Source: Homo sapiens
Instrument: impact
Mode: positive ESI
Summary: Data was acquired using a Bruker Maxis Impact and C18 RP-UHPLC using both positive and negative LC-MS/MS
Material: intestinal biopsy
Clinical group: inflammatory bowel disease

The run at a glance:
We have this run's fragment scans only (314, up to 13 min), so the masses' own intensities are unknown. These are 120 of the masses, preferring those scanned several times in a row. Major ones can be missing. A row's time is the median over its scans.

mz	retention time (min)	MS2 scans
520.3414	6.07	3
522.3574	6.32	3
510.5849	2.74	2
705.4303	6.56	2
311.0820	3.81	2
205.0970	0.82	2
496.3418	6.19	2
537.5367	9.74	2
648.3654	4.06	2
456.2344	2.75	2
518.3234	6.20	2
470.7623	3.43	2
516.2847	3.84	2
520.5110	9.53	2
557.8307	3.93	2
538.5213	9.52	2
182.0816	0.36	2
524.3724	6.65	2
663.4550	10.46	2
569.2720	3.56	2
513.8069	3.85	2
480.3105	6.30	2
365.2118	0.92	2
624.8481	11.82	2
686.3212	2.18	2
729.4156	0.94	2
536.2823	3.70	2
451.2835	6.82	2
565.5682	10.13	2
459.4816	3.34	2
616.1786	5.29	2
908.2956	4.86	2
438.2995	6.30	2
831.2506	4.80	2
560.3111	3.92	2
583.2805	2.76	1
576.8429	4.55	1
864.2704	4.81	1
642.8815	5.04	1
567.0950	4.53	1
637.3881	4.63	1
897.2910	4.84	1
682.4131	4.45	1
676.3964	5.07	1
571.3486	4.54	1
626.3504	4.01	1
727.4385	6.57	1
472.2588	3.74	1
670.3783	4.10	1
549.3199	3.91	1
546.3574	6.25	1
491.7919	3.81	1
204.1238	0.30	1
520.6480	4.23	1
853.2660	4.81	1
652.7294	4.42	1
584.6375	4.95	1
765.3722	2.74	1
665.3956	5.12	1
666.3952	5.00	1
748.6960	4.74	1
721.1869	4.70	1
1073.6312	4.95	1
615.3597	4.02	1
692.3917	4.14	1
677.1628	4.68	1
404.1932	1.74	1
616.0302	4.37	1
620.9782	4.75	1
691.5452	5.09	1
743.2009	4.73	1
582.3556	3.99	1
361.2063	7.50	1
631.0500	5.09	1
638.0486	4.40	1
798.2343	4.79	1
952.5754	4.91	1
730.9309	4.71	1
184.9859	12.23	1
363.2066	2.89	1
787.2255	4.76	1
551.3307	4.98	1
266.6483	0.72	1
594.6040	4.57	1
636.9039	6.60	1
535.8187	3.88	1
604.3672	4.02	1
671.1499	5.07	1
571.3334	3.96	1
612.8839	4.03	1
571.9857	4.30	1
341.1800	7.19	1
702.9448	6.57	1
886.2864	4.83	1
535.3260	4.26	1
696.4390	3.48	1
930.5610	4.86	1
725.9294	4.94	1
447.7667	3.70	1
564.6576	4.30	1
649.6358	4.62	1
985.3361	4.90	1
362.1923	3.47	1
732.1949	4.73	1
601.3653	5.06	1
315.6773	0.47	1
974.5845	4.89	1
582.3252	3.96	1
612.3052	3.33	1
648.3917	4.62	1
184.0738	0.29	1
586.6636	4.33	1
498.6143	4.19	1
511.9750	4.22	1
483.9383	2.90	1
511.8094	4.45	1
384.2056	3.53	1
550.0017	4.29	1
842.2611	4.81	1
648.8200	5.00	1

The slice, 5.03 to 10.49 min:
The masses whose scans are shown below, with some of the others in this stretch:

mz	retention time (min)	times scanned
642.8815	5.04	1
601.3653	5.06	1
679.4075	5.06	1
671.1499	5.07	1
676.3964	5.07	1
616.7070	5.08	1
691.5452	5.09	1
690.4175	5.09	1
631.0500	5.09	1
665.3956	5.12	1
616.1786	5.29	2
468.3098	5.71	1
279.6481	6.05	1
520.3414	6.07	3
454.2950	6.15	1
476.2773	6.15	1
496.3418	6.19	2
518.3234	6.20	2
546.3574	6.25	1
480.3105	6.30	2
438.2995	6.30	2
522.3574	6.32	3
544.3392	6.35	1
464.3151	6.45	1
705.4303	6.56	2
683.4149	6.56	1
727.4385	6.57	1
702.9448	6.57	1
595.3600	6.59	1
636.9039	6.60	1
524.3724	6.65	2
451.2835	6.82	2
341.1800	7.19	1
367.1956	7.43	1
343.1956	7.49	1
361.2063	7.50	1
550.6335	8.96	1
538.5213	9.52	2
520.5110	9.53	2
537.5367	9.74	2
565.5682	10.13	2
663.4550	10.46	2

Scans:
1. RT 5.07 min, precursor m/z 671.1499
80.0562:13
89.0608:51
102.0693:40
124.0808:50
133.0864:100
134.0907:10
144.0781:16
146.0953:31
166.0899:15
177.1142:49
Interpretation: No formula scored well. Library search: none.

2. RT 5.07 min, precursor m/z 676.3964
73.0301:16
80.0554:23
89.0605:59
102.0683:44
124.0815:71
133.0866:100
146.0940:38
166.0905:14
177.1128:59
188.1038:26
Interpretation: Low-mass fragments fit 89.0605 C4H9O2+. Possible markers: 89.0605 (polyethylene glycol unit). No formula scored well. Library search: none.

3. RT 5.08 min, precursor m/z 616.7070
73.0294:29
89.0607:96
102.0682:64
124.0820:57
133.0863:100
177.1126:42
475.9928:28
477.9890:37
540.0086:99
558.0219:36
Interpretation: No formula scored well. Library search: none.

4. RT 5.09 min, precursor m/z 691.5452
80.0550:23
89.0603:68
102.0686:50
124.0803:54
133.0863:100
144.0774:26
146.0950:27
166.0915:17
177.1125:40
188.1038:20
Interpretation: Low-mass fragments fit 89.0603 C4H9O2+. Possible markers: 89.0603 (polyethylene glycol unit). No formula scored well. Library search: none.

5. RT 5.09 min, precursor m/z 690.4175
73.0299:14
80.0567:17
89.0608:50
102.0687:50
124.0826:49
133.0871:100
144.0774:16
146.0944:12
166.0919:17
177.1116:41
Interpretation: No formula scored well. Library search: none.

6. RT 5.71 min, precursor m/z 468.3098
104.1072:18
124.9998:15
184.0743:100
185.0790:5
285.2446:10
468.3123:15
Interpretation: [M+H]+ of LPC 14:0, C22H46NO7P (rule-based lipid annotation).
Peak assignments: 104.1072: C5H14NO+; 124.9998: C2H6O4P+; 184.0743: C5H15NO4P+; 468.3123: C22H47NO7P+ (precursor)

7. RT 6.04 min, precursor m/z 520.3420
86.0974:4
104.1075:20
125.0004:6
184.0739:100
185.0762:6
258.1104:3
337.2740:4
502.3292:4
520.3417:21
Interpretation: Fragments are those of a lysophosphatidylcholine. Mass fits LPC 18:2, C26H50NO7P, as [M+H]+. The chain is known only by its carbons and double bonds.
Peak assignments: 104.1075: C5H14NO+; 125.0004: C2H6O4P+; 184.0739: C5H15NO4P+; 337.2740: C21H37O3+; 502.3292: C26H49NO6P+; 520.3417: C26H51NO7P+ (precursor)

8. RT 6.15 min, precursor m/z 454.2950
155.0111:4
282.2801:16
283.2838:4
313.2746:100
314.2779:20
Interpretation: Level 3: LPE 16:0 | C21H44NO7P | [M+H]+.
Peak assignments: 282.2801: C18H36NO+; 313.2746: C19H37O3+

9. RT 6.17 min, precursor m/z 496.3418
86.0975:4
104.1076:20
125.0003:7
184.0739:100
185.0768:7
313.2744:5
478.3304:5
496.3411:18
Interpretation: LPC 16:0, C24H50NO7P, [M+H]+; lysophosphatidylcholine by its class-specific fragments.
Peak assignments: 86.0975: C5H12N+; 104.1076: C5H14NO+; 125.0003: C2H6O4P+; 184.0739: C5H15NO4P+; 313.2744: C19H37O3+; 478.3304: C24H49NO6P+; 496.3411: C24H51NO7P+ (precursor)

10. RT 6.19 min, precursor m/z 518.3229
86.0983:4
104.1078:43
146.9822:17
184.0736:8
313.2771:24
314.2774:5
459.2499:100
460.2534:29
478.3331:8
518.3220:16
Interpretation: Comes out with scan 9, and together they fit one molecule, C24H50NO7P, as [M+H]+ there and [M+Na]+ here. [M+Na]+ of LPC 16:0, C24H50NO7P. (p = 0.95).
Peak assignments: 104.1078: C5H14NO+; 146.9822: C2H5NaO4P+; 313.2771: C22H35N+•; 459.2499: C21H41NaO7P+; 518.3220: C24H50NNaO7P+ (precursor)

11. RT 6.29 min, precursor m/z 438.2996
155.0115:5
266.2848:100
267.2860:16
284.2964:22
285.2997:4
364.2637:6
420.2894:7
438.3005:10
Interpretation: Lipid LPE O-16:1 (C21H44NO6P, [M+H]+), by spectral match. Double-bond position and branching are not determined. (ether lysophosphatidylethanolamine).
Peak assignments: 155.0115: C3H8O5P+; 266.2848: C18H36N+; 284.2964: C18H38NO+; 420.2894: C21H43NO5P+; 438.3005: C21H45NO6P+ (precursor)

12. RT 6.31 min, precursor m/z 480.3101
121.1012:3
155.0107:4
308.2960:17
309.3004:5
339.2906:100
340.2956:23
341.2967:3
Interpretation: Fragments are those of a lysophosphatidylethanolamine. Mass fits LPE 18:1, C23H46NO7P, as [M+H]+.
Peak assignments: 308.2960: C20H38NO+; 339.2906: C21H39O3+

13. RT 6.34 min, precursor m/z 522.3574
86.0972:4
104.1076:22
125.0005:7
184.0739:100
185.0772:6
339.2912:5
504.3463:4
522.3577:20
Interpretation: [M+H]+ of LPC 18:1, C26H52NO7P (rule-based lipid annotation).
Peak assignments: 86.0972: C5H12N+; 104.1076: C5H14NO+; 125.0005: C2H6O4P+; 184.0739: C5H15NO4P+; 339.2912: C21H39O3+; 504.3463: C26H51NO6P+; 522.3577: C26H53NO7P+ (precursor)

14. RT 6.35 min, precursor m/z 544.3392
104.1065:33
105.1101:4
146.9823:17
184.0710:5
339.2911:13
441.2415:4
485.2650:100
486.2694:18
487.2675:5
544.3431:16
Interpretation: Elutes with scan 13, and together they fit one molecule, C26H52NO7P, as [M+H]+ there and [M+Na]+ here. So this ion is probably C26H52NNaO7P+.
Peak assignments: 104.1065: C5H14NO+; 146.9823: C2H5NaO4P+; 339.2911: C21H39O3+; 485.2650: C23H43NaO7P+; 544.3431: C26H52NNaO7P+ (precursor)

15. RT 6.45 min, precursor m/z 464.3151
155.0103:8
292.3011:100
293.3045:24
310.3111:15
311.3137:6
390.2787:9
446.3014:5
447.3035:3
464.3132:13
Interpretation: Likely formula C23H46NO6P ([M+H]+, ion C23H47NO6P+). (p = 0.99). Likely class: Glycerophospholipids.
Chance of each structure for C23H46NO6P [M+H]+: CCCCCC=CCC=CCCCCCCCCNCCOP(=O)(O)OCC(O)CO (in silico), p=14%; none of these, p=86%
Peak assignments: 155.0103: C3H8O5P+; 292.3011: C20H38N+; 310.3111: C20H40NO+; 390.2787: C20H41NO4P+; 464.3132: C23H47NO6P+ (precursor)

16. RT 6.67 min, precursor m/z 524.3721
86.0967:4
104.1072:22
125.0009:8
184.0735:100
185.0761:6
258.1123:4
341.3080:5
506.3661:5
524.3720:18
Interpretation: [M+H]+ of LPC 18:0, C26H54NO7P (rule-based lipid annotation).
Peak assignments: 104.1072: C5H14NO+; 125.0009: C2H6O4P+; 184.0735: C5H15NO4P+; 524.3720: C26H55NO7P+ (precursor)

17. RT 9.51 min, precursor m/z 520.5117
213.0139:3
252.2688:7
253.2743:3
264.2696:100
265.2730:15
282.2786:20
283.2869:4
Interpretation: The fragments point to ceramide: Cer 18:1;O2/16:0, C34H67NO3, [M+H-H2O]+.
Peak assignments: 252.2688: C17H34N+; 264.2696: C18H34N+

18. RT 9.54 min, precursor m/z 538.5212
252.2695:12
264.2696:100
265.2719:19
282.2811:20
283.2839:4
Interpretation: Comes out with scan 17, and together they fit one molecule, C34H67NO3, as [M+H-H2O]+ there and [M+H]+ here. The fragments point to ceramide: Cer 18:1;O2/16:0, C34H67NO3, [M+H]+.
Peak assignments: 252.2695: C17H34N+; 264.2696: C18H34N+; 282.2811: C18H36NO+

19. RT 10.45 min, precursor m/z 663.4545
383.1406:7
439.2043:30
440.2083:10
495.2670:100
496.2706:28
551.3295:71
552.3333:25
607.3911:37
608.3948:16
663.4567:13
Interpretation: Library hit: Tris(2,4-di-tert-butylphenyl)phosphate; C42H63O4P; [M+H]+; O=P(Oc1ccc(C(C)(C)C)cc1C(C)(C)C)(Oc1ccc(C(C)(C)C)cc1C(C)(C)C)Oc1ccc(C(C)(C)C)cc1C(C)(C)C. (Organic phosphoric acids and derivatives).
Peak assignments: 383.1406: C22H24O4P+; 439.2043: C26H32O4P+; 495.2670: C30H40O4P+; 551.3295: C34H48O4P+; 607.3911: C38H56O4P+; 663.4567: C42H64O4P+ (precursor)

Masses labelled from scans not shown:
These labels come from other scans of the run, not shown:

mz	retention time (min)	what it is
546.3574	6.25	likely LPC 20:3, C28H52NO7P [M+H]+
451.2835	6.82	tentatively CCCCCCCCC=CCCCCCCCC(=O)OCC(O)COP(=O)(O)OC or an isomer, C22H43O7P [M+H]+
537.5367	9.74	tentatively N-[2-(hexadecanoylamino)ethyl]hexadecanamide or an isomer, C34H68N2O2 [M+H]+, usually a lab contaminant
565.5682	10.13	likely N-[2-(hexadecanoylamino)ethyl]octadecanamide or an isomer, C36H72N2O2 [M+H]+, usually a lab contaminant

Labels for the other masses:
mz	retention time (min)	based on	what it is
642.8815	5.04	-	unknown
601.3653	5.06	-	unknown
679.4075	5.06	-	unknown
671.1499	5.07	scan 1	unknown
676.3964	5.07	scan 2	unknown
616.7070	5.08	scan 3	unknown
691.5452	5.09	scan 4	unknown
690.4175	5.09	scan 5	unknown
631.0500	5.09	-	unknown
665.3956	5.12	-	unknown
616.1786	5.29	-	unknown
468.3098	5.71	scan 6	LPC 14:0, C22H46NO7P [M+H]+
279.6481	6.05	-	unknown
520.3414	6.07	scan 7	LPC 18:2, C26H50NO7P [M+H]+
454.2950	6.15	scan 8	LPE 16:0, C21H44NO7P [M+H]+
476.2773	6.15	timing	probably [M+Na]+ of the molecule that gives 454.2950 (LPE 16:0)
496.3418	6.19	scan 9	LPC 16:0, C24H50NO7P [M+H]+
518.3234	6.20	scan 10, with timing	probably [M+Na]+ of the molecule that gives 496.3418 (LPC 16:0)
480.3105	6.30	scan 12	LPE 18:1, C23H46NO7P [M+H]+
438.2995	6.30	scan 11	putatively LPE O-16:1, C21H44NO6P [M+H]+
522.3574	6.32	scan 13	LPC 18:1, C26H52NO7P [M+H]+
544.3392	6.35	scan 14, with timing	probably [M+Na]+ of the molecule that gives 522.3574 (LPC 18:1)
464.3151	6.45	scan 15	probably C23H46NO6P [M+H]+
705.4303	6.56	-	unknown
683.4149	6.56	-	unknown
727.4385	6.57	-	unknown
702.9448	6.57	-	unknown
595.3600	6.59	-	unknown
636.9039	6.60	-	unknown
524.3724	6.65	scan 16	LPC 18:0, C26H54NO7P [M+H]+
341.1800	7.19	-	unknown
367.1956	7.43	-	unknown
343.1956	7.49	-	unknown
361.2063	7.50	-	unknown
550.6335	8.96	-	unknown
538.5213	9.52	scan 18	Cer 18:1;O2/16:0, C34H67NO3 [M+H]+
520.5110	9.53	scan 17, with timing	probably [M+H-H2O]+ of the molecule that gives 538.5213 (Cer 18:1;O2/16:0)
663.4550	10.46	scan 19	putatively Tris(2,4-di-tert-butylphenyl)phosphate, C42H63O4P [M+H]+, usually a lab contaminant

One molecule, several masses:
- At 6.15 min, 2 masses probably come from one molecule, LPE 16:0 (C21H44NO7P): 454.2950 [M+H]+ and 476.2773 [M+Na]+.
- At 6.19 min, 2 masses probably come from one molecule, LPC 16:0 (C24H50NO7P): 496.3418 [M+H]+ and 518.3234 [M+Na]+.
- At 6.32 min, 2 masses probably come from one molecule, LPC 18:1 (C26H52NO7P): 522.3574 [M+H]+ and 544.3392 [M+Na]+.
- At 9.52 min, 2 masses probably come from one molecule, Cer 18:1;O2/16:0 (C34H67NO3): 538.5213 [M+H]+ and 520.5110 [M+H-H2O]+.